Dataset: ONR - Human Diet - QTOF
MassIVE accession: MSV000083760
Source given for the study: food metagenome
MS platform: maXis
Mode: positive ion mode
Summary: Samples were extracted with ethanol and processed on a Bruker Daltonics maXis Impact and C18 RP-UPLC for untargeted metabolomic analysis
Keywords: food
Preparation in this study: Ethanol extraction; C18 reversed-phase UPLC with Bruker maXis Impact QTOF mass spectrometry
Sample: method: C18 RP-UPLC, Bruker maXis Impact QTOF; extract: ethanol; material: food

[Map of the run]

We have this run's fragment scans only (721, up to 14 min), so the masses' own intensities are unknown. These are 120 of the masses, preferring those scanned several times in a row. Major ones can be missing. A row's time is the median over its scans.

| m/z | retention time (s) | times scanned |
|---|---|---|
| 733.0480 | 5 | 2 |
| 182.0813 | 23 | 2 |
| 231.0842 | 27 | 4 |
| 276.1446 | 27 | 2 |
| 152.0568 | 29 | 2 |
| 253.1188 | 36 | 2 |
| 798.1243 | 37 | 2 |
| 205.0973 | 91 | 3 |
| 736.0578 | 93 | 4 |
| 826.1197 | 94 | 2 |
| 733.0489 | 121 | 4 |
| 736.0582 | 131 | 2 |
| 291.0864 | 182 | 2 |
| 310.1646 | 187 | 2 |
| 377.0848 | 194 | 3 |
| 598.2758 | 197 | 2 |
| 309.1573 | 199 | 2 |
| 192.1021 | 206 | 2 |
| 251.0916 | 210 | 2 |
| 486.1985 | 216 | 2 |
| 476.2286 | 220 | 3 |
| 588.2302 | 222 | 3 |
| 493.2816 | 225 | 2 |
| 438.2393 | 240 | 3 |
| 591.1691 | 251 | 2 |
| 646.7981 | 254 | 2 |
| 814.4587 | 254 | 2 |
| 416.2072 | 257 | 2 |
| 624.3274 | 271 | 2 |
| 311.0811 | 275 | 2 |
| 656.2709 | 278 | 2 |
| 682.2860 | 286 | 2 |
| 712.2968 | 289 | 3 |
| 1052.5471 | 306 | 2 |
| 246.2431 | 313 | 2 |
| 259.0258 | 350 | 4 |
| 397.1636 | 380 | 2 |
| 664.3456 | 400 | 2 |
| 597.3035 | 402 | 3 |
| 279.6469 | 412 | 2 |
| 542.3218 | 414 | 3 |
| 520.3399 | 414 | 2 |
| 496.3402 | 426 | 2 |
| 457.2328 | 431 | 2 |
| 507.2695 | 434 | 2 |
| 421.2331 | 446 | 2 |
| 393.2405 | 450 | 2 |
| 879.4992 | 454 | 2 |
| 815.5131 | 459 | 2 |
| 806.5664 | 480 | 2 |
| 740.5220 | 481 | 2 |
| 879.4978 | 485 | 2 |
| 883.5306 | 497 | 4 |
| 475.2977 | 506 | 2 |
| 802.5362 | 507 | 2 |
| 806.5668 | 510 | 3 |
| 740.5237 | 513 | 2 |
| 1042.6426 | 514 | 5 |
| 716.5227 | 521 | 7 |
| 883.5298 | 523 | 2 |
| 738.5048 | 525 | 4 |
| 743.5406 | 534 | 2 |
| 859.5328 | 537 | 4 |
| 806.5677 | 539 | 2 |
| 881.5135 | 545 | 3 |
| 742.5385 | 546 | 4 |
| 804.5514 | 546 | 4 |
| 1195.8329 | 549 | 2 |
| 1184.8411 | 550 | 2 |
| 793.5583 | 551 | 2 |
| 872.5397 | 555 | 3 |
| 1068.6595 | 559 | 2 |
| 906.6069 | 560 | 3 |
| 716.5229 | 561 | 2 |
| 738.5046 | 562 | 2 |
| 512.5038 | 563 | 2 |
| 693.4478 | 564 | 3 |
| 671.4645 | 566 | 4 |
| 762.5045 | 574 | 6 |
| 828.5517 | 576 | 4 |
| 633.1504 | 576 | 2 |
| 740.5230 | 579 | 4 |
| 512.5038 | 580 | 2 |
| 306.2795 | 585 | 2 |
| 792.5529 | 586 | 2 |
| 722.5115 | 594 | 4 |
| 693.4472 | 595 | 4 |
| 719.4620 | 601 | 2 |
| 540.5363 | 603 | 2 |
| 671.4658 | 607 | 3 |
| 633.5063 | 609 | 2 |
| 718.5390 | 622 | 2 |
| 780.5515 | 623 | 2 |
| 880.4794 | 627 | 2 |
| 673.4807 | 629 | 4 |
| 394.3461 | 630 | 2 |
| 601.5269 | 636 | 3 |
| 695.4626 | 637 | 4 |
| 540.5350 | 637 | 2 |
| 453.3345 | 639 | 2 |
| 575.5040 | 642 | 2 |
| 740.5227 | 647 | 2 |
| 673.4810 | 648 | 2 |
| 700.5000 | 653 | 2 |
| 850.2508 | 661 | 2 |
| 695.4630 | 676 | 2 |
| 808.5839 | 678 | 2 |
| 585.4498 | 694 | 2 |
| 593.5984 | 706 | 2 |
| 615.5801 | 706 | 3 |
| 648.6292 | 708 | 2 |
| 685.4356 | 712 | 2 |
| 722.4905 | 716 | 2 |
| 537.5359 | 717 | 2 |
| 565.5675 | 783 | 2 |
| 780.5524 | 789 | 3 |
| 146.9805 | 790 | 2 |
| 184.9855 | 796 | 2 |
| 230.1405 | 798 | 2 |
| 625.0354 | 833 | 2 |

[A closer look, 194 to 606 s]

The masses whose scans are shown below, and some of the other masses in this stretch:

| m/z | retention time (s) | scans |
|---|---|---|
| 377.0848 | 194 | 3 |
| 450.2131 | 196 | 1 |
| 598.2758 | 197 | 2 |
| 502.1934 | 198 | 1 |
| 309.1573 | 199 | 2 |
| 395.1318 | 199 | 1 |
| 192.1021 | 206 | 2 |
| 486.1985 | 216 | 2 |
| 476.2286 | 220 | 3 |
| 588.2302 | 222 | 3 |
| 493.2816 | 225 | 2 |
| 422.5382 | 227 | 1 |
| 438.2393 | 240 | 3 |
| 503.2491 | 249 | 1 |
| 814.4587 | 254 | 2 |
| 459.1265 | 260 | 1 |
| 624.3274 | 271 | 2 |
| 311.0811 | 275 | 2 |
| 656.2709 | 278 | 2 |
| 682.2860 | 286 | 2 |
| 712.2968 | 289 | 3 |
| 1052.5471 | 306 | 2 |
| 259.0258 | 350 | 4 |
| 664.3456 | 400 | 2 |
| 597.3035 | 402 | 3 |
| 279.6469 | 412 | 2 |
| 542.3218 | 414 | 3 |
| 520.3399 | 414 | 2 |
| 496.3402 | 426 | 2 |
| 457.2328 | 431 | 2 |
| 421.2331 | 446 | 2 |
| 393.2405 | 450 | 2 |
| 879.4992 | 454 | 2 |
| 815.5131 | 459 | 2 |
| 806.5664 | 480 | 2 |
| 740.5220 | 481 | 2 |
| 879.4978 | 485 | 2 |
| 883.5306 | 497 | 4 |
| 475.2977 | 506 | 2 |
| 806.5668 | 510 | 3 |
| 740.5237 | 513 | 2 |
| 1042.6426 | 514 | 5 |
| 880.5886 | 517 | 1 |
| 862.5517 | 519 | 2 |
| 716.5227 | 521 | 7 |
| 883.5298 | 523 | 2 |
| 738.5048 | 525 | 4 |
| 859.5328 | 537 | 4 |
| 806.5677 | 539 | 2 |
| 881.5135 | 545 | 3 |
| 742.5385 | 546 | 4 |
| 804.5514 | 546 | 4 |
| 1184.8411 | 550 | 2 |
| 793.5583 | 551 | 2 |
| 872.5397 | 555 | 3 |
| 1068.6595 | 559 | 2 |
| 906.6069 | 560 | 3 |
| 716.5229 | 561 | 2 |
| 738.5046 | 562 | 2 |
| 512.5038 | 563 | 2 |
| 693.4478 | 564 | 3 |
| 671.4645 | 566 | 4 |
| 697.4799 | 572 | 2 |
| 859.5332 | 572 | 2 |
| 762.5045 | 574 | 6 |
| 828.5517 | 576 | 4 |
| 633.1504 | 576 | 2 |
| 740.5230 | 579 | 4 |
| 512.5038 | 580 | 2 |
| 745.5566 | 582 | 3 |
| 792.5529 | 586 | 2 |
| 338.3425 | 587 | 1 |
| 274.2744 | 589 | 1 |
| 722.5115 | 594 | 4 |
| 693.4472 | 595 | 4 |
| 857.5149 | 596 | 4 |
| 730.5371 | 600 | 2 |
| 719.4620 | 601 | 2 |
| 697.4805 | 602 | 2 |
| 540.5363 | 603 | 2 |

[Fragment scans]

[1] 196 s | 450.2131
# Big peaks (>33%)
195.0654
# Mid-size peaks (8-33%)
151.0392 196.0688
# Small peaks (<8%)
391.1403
C23H32NO8+; most likely C23H32NO8 as [M]+. No structure assigned.
Structure candidates for C23H32NO8 [M]+, most likely first:
- COc1cc(C(O)C(CO)Oc2ccc(C(=O)OCC[N+](C)(C)C)cc2OC)ccc1O (in silico), p=0.20
- other, p=0.80
Fragment ions:
- 151.0392 = C8H7O3+
- 195.0654 = C10H11O4+
- 391.1403 = C20H23O8+ (C3H9N lost)

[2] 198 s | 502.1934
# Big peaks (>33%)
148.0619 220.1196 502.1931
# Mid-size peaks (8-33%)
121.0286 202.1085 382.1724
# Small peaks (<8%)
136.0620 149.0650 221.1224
Ion formula probably C23H28N5O8+.
Fragment ions:
- 121.0286 = C7H5O2+
- 136.0620 = C5H6N5+
- 148.0619 = C6H6N5+
- 220.1196 = C10H14N5O+
- 382.1724 = C16H24N5O6+ (C7H4O2 lost)
- 502.1931 = C23H28N5O8+ (precursor)

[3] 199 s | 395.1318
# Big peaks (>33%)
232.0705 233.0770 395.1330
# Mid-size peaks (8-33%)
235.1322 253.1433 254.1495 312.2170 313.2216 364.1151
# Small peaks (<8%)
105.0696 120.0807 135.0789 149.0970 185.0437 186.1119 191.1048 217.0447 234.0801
[M+Na]+ of C17H24O9; a weak lead is Syringin, COc1cc(C=CCO)cc(OC)c1OC1OC(CO)C(O)C(O)C1O or something close to it.
Structure candidates for C17H24O9 [M+Na]+, most likely first:
- Syringin, COc1cc(C=CCO)cc(OC)c1OC1OC(CO)C(O)C(O)C1O, p=0.26
- COc1ccc(C=CCO)c(OC)c1OC1OC(CO)C(O)C(O)C1O, p=0.12
- COc1cc(C=CCO)cc(CO)c1OC1OC(CO)C(O)C(O)C1O, p=0.06
- COc1cc(C=CCO)c(OC)c(OC2OC(CO)C(O)C(O)C2O)c1, p=0.04
- other, p=0.52
Fragment ions:
- 105.0696 = C8H9+
- 135.0789 = C7H12NaO+
- 149.0970 = C10H13O+
- 191.1048 = C10H16NaO2+
- 232.0705 = C11H13NaO4+•
- 253.1433 = C14H21O4+ (C3H3NaO5 lost)
- 395.1330 = C17H24NaO9+ (precursor)

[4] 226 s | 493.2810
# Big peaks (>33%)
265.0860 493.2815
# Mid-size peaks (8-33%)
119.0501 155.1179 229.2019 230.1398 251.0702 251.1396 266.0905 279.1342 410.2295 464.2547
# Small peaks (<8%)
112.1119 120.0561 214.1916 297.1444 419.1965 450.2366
C28H37N4O4+; most likely C28H36N4O4 as [M+H]+. No structure assigned.
Structure candidates for C28H36N4O4 [M+H]+, most likely first:
- O=C1C2c3cc(ccc3OC2c2ccc(O)cc2)C2CC(O)=NCCCN1CCCCNCCCN2, p=0.27
- O=C1CC2NCCCNCCCCN(CCCN1)C(=O)C=Cc1ccc(O)c(c1)Oc1ccc2cc1, p=0.15
- O=C1CC2NCCCNCCCCN(CCCN1)C(=O)C1c3c(cccc32)OC1c1ccc(O)cc1, p=0.14
- other, p=0.44
Fragment ions:
- 112.1119 = C7H14N+
- 119.0501 = C8H7O+
- 120.0561 = C6H6N3+
- 155.1179 = C8H15N2O+
- 214.1916 = C11H24N3O+
- 229.2019 = C11H25N4O+
- 230.1398 = C11H20NO4+
- 251.0702 = C16H11O3+
- 251.1396 = C13H19N2O3+
- 265.0860 = C17H13O3+
- 279.1342 = C14H19N2O4+
- 419.1965 = C25H27N2O4+ (C3H10N2 lost)
- 464.2547 = C27H34N3O4+ (CH3N lost)
- 493.2815 = C28H37N4O4+ (precursor)

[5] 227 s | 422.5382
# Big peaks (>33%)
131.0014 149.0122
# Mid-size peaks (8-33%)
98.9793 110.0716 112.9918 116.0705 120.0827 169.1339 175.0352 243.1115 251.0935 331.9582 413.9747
Small ions: 169.1339 C9H17N2O+, 116.0705 C5H10NO2+, 110.0716 C5H8N3+. Often a marker: 110.0716 (histidine immonium); isomers are possible.

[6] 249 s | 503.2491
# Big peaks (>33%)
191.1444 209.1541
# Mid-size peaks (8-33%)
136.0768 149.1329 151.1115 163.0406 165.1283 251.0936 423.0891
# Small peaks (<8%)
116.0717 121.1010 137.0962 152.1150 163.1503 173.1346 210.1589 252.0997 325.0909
Small ions: 165.1283 C11H17O+, 151.1115 C10H15O+, 149.1329 C11H17+, 137.0962 C9H13O+, 121.1010 C9H13+.

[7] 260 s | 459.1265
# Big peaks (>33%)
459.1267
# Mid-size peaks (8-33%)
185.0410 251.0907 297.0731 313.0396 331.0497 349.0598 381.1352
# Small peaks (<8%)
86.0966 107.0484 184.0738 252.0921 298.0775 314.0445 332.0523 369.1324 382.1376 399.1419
Mass differences fit C6H10O5 to 297.0731. Small ions: 86.0966 C5H12N+.

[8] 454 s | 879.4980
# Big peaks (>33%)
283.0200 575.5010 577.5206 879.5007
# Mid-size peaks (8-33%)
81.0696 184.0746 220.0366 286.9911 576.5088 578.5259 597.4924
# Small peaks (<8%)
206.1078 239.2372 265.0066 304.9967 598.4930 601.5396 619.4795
Small ions: 81.0696 C6H9+.

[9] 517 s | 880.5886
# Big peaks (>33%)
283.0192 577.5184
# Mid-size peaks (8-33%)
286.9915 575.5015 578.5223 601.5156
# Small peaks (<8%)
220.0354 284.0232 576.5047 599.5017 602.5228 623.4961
Ion formula C45H87NO13P+; adduct and structure open. This scan alone may not settle the call.

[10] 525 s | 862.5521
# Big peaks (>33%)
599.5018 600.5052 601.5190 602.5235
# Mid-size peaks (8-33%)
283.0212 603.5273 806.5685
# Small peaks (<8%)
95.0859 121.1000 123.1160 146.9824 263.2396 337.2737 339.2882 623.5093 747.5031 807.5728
Likely the lipid PI 36:3 (C45H81O13P, [M+H]+). What was isolated is the M+1 isotope of that ion.

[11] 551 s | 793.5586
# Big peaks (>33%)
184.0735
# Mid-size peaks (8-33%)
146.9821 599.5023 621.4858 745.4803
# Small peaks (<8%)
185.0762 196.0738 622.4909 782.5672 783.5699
A weak lead: PE 40:6, C45H78NO8P, [M+H]+. What was isolated is the M+1 isotope of that ion.

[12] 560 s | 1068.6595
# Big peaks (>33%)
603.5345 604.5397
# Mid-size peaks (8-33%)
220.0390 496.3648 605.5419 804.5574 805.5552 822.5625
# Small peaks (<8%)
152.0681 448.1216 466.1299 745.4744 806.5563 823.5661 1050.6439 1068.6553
C53H99NO18P+; most likely C53H98NO18P as [M+H]+. No structure assigned.
Structure candidates for C53H98NO18P [M+H]+, most likely first:
- CCCCCCCCC=CCCCCCCCC(=O)OCC(COP(=O)(O)OCCNCC1(O)OCC(O)C(OC2OC(CO)C(O)C(O)C2O)C1O)OC(=O)CCCCCCCC=CCCCCCCCC (in silico), p=0.13
- other, p=0.87
Fragment ions:
- 448.1216 = C14H27NO13P+
- 466.1299 = C28H20NO6+
- 496.3648 = C28H50NO6+
- 603.5345 = C39H71O4+
- 745.4744 = C39H69O13+
- 806.5563 = C42H81NO11P+
- 1068.6553 = C53H99NO18P+ (precursor)

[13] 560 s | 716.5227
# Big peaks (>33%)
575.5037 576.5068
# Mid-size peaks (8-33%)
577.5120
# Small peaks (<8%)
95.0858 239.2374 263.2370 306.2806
PE 34:2, C39H74NO8P, [M+H]+; phosphatidylethanolamine by its class-specific fragments.
Fragment ions:
- 95.0858 = C7H11+
- 239.2374 = C16H31O+
- 263.2370 = C18H31O+
- 306.2806 = C20H36NO+
- 575.5037 = C37H67O4+ (C2H8NO4P lost)

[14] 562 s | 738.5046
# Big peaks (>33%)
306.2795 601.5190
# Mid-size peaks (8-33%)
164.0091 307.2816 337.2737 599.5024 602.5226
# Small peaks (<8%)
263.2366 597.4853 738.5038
Comes out with scan 13, and together they fit one molecule, C39H74NO8P, as [M+H]+ there and [M+Na]+ here. That would make the ion C39H74NNaO8P+.
Fragment ions:
- 164.0091 = C2H8NNaO4P+
- 263.2366 = C18H31O+
- 306.2795 = C20H36NO+
- 337.2737 = C21H37O3+
- 597.4853 = C37H66NaO4+ (C2H8NO4P lost)
- 599.5024 = C37H68NaO4+ (C2H6NO4P lost)
- 601.5190 = C37H70NaO4+ (C2H4NO4P lost)
- 738.5038 = C39H74NNaO8P+ (precursor)

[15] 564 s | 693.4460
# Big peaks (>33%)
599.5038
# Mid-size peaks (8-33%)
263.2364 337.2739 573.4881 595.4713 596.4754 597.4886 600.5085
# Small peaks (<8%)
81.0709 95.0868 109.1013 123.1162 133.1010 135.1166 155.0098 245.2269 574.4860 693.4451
Ion formula probably C37H67NaO8P+. Much of the strong signal is not assigned to this ion.

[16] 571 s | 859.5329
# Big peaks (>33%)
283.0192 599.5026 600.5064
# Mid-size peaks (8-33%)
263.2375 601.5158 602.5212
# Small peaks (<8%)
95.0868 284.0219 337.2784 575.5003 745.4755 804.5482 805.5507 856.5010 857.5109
A weak lead: PI 36:4, C45H79O13P, [M+H]+.

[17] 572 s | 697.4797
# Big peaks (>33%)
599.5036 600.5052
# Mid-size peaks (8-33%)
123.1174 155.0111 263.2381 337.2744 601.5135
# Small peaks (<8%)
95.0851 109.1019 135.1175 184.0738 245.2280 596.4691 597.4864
A weak lead: PA 36:4, C39H69O8P, [M+H]+.
Fragment ions:
- 95.0851 = C7H11+
- 109.1019 = C8H13+
- 123.1174 = C9H15+
- 135.1175 = C10H15+
- 155.0111 = C3H8O5P+
- 263.2381 = C18H31O+
- 337.2744 = C21H37O3+
- 599.5036 = C39H67O4+ (H3PO4 lost)

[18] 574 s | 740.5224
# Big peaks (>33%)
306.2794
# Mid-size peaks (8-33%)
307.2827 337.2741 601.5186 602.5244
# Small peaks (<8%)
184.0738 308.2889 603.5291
[M+H]+ of C41H74NO8P; probably LNAPE 18:2/N-18:2, CCCCCC=CCC=CCCCCCCCC(=O)NCCOP(=O)(O)OCC(O)COC(=O)CCCCCCCC=CCC=CCCCCC or a near isomer.
Fragment ions:
- 184.0738 = C5H15NO4P+
- 306.2794 = C20H36NO+
- 337.2741 = C21H37O3+
- 601.5186 = C39H69O4+ (C2H6NO4P lost)

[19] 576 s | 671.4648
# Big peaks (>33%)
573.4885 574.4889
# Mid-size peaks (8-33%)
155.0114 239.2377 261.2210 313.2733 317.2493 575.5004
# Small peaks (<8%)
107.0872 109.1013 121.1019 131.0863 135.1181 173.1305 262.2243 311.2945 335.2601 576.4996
C37H68O8P+; most likely C37H67O8P as [M+H]+. No structure assigned.
Fragment ions:
- 109.1013 = C8H13+
- 121.1019 = C9H13+
- 131.0863 = C10H11+
- 155.0114 = C3H8O5P+
- 239.2377 = C16H31O+
- 261.2210 = C18H29O+
- 311.2945 = C20H39O2+
- 313.2733 = C19H37O3+
- 573.4885 = C37H65O4+ (H3PO4 lost)

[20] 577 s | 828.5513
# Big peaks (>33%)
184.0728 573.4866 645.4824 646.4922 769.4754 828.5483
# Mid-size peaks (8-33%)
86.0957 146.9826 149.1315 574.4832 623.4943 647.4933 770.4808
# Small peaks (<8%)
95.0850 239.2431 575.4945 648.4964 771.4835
Ion formula C46H80NNaO8P+; adduct and structure open. This scan alone may not settle the call.
Fragment ions:
- 86.0957 = C5H12N+
- 95.0850 = C7H11+
- 146.9826 = C2H5NaO4P+
- 573.4866 = C35H66NaO4+
- 828.5483 = C46H80NNaO8P+ (precursor)

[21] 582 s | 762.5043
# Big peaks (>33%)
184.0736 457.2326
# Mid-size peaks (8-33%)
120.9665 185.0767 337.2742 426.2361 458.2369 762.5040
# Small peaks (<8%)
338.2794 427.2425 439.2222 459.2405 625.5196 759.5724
Ion formula C41H74NNaO8P+; adduct and structure open.
Fragment ions:
- 337.2742 = C21H37O3+
- 439.2222 = C21H37NaO6P+
- 457.2326 = C21H39NaO7P+
- 625.5196 = C39H70NaO4+ (C2H4NO4P lost)
- 762.5040 = C41H74NNaO8P+ (precursor)

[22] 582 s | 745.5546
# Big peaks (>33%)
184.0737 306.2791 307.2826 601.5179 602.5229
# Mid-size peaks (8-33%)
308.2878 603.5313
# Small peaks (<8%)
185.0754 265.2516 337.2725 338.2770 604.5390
Ion formula probably C41H79NO8P+. What was isolated is the M+1 isotope of that ion.

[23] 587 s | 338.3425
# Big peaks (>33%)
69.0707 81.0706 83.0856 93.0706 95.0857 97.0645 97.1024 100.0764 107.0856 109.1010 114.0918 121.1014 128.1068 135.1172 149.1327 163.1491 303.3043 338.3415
C22H44NO+; most likely C22H43NO as [M+H]+. No structure assigned. Class: Fatty Acyls.
Fragment ions:
- 69.0707 = C5H9+
- 81.0706 = C6H9+
- 83.0856 = C6H11+
- 93.0706 = C7H9+
- 95.0857 = C7H11+
- 97.0645 = C6H9O+
- 100.0764 = C5H10NO+
- 107.0856 = C8H11+
- 109.1010 = C8H13+
- 114.0918 = C6H12NO+
- 121.1014 = C9H13+
- 128.1068 = C7H14NO+
- 135.1172 = C10H15+
- 149.1327 = C11H17+
- 163.1491 = C12H19+
- 303.3043 = C22H39+ (H2O + NH3 lost)
- 338.3415 = C22H44NO+ (precursor)

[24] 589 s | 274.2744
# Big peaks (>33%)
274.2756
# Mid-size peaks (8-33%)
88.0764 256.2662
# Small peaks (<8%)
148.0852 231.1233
C16H36NO2+; most likely C16H35NO2 as [M+H]+. No structure assigned.

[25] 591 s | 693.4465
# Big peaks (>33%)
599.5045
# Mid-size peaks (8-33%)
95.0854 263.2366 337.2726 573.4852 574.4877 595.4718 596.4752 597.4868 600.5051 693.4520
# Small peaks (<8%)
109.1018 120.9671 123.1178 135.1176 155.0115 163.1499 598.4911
Ion formula probably C37H67NaO8P+.

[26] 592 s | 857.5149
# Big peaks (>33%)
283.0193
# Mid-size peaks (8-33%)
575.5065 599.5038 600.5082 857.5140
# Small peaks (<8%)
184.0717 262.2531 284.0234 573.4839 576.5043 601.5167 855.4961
[M+Na]+ of PI 34:2, C43H79O13P.
Fragment ions:
- 283.0193 = C6H13NaO9P+
- 601.5167 = C37H70NaO4+
- 857.5140 = C43H79NaO13P+ (precursor)

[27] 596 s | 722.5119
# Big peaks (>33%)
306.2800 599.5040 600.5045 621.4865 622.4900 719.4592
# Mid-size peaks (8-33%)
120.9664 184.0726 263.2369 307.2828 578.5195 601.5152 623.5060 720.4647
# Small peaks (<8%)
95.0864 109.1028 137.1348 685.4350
Ion formula probably C41H73NO7P+. This ion alone may not settle the call.

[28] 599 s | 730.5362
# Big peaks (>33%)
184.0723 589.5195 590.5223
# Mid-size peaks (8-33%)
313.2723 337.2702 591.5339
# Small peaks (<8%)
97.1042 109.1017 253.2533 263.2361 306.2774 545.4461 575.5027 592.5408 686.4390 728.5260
Ion formula C40H77NO8P+; adduct and structure open. Class: Glycerophospholipids.
Fragment ions:
- 109.1017 = C8H13+
- 253.2533 = C17H33O+
- 575.5027 = C37H67O4+ (C3H10NO4P lost)
- 589.5195 = C38H69O4+ (C2H8NO4P lost)
- 591.5339 = C38H71O4+ (C2H6NO4P lost)

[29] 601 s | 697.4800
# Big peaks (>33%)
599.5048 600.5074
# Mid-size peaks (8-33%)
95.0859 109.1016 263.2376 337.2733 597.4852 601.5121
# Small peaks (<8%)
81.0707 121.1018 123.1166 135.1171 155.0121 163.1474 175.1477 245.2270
A weak lead: PA 36:4, C39H69O8P, [M+H]+.
Fragment ions:
- 81.0707 = C6H9+
- 95.0859 = C7H11+
- 109.1016 = C8H13+
- 121.1018 = C9H13+
- 123.1166 = C9H15+
- 135.1171 = C10H15+
- 175.1477 = C13H19+
- 245.2270 = C18H29+
- 263.2376 = C18H31O+
- 337.2733 = C21H37O3+
- 599.5048 = C39H67O4+ (H3PO4 lost)

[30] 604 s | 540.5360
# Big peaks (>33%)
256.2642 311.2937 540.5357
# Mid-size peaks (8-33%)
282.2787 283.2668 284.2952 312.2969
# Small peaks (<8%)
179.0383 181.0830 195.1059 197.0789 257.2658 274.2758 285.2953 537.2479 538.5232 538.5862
Ion formula probably C34H70NO3+. This spectrum alone may not be enough to confirm it.

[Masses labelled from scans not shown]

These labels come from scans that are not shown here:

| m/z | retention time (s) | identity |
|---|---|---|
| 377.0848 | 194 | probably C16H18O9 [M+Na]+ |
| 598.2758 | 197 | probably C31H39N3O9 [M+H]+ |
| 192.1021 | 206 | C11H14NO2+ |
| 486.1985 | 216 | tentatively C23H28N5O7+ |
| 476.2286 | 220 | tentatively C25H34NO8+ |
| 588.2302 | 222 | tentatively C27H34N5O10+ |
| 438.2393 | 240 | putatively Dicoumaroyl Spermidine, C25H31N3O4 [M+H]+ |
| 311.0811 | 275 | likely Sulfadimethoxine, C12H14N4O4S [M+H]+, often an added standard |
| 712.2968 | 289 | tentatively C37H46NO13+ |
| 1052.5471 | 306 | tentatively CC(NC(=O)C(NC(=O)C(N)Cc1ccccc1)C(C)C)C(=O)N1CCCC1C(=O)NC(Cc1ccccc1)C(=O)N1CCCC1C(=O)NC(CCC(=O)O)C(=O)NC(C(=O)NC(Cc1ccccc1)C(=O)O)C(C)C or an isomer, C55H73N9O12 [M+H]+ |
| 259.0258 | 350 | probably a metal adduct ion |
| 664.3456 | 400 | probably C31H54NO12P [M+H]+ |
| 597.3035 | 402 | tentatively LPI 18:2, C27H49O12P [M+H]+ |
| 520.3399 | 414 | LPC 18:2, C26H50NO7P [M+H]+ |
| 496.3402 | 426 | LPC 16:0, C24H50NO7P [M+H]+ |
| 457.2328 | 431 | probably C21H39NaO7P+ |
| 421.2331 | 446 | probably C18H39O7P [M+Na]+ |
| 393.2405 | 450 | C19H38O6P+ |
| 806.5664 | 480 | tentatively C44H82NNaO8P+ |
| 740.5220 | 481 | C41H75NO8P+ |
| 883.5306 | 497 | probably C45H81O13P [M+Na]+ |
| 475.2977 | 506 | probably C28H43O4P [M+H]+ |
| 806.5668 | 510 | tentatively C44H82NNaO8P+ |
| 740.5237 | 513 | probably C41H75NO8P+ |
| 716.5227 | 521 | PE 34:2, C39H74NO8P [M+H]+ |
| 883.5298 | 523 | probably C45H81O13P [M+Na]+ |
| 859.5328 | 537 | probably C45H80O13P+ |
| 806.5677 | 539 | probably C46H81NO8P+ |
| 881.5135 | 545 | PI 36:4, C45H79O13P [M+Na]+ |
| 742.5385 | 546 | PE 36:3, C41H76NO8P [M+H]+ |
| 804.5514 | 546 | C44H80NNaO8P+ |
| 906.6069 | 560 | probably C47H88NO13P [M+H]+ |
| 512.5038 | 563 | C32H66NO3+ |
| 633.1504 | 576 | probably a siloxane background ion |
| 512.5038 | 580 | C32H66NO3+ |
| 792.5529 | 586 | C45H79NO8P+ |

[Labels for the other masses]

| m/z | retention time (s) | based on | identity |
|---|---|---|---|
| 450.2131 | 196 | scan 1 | probably C23H32NO8 [M]+ |
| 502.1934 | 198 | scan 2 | tentatively C23H28N5O8+ |
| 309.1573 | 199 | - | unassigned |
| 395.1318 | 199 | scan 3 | tentatively Syringin or an isomer, C17H24O9 [M+Na]+ |
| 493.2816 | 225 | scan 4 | probably C28H36N4O4 [M+H]+ |
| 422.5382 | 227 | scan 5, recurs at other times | unassigned (perhaps background, or a peak's tail) |
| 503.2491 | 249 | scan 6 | unassigned |
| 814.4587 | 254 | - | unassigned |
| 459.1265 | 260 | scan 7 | unassigned |
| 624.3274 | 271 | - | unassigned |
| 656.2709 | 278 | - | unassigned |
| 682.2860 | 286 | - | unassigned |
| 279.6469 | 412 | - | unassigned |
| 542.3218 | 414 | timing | probably [M+Na]+ of the molecule that gives 520.3399 (LPC 18:2) |
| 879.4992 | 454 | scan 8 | unassigned |
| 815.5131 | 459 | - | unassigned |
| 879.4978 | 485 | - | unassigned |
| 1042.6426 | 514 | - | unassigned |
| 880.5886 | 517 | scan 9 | probably C45H87NO13P+ |
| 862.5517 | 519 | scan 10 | perhaps an isotope peak of C45H82O13P+ |
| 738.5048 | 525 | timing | probably [M+Na]+ of the molecule that gives 716.5227 (PE 34:2) |
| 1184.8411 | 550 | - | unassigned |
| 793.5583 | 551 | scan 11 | perhaps an isotope peak of C45H79NO8P+ |
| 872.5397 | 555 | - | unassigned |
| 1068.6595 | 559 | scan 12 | probably C53H98NO18P [M+H]+ |
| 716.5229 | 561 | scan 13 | PE 34:2, C39H74NO8P [M+H]+ |
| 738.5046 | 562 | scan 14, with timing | probably [M+Na]+ of the molecule that gives 716.5229 (PE 34:2) |
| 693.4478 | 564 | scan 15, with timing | probably [M+Na]+ of the molecule that gives 671.4645 (C37H67O8P) |
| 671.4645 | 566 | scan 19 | probably C37H67O8P [M+H]+ |
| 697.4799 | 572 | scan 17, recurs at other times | tentatively PA 36:4, C39H69O8P [M+H]+ (perhaps background, or a peak's tail) |
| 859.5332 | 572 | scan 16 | tentatively PI 36:4, C45H79O13P [M+H]+ |
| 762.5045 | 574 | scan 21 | C41H74NNaO8P+ |
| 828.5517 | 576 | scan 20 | probably C46H80NNaO8P+ |
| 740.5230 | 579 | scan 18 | likely LNAPE 18:2/N-18:2 or an isomer, C41H74NO8P [M+H]+ |
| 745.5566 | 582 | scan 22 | perhaps an isotope peak of C41H79NO8P+ |
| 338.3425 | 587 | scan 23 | probably C22H43NO [M+H]+ |
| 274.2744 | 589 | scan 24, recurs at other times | probably C16H35NO2 [M+H]+ (perhaps background, or a peak's tail) |
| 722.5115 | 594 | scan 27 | tentatively C41H73NO7P+ |
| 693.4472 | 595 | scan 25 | tentatively C37H67NaO8P+ |
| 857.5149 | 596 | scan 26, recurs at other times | PI 34:2, C43H79O13P [M+Na]+ (perhaps background, or a peak's tail) |
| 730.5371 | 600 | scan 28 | C40H77NO8P+ |
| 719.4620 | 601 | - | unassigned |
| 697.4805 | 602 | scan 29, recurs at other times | tentatively PA 36:4, C39H69O8P [M+H]+ (perhaps background, or a peak's tail) |
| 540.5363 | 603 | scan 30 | tentatively C34H70NO3+ |

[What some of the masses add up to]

- At 414 s, 2 masses probably come from one molecule, LPC 18:2 (C26H50NO7P): 520.3399 [M+H]+ and 542.3218 [M+Na]+.
- At 521 s, 2 masses probably come from one molecule, PE 34:2 (C39H74NO8P): 716.5227 [M+H]+ and 738.5048 [M+Na]+.
- At 561 s, 2 masses probably come from one molecule, PE 34:2 (C39H74NO8P): 716.5229 [M+H]+ and 738.5046 [M+Na]+.
- At 566 s, 2 masses probably come from one molecule, C37H67O8P: 671.4645 [M+H]+ and 693.4478 [M+Na]+.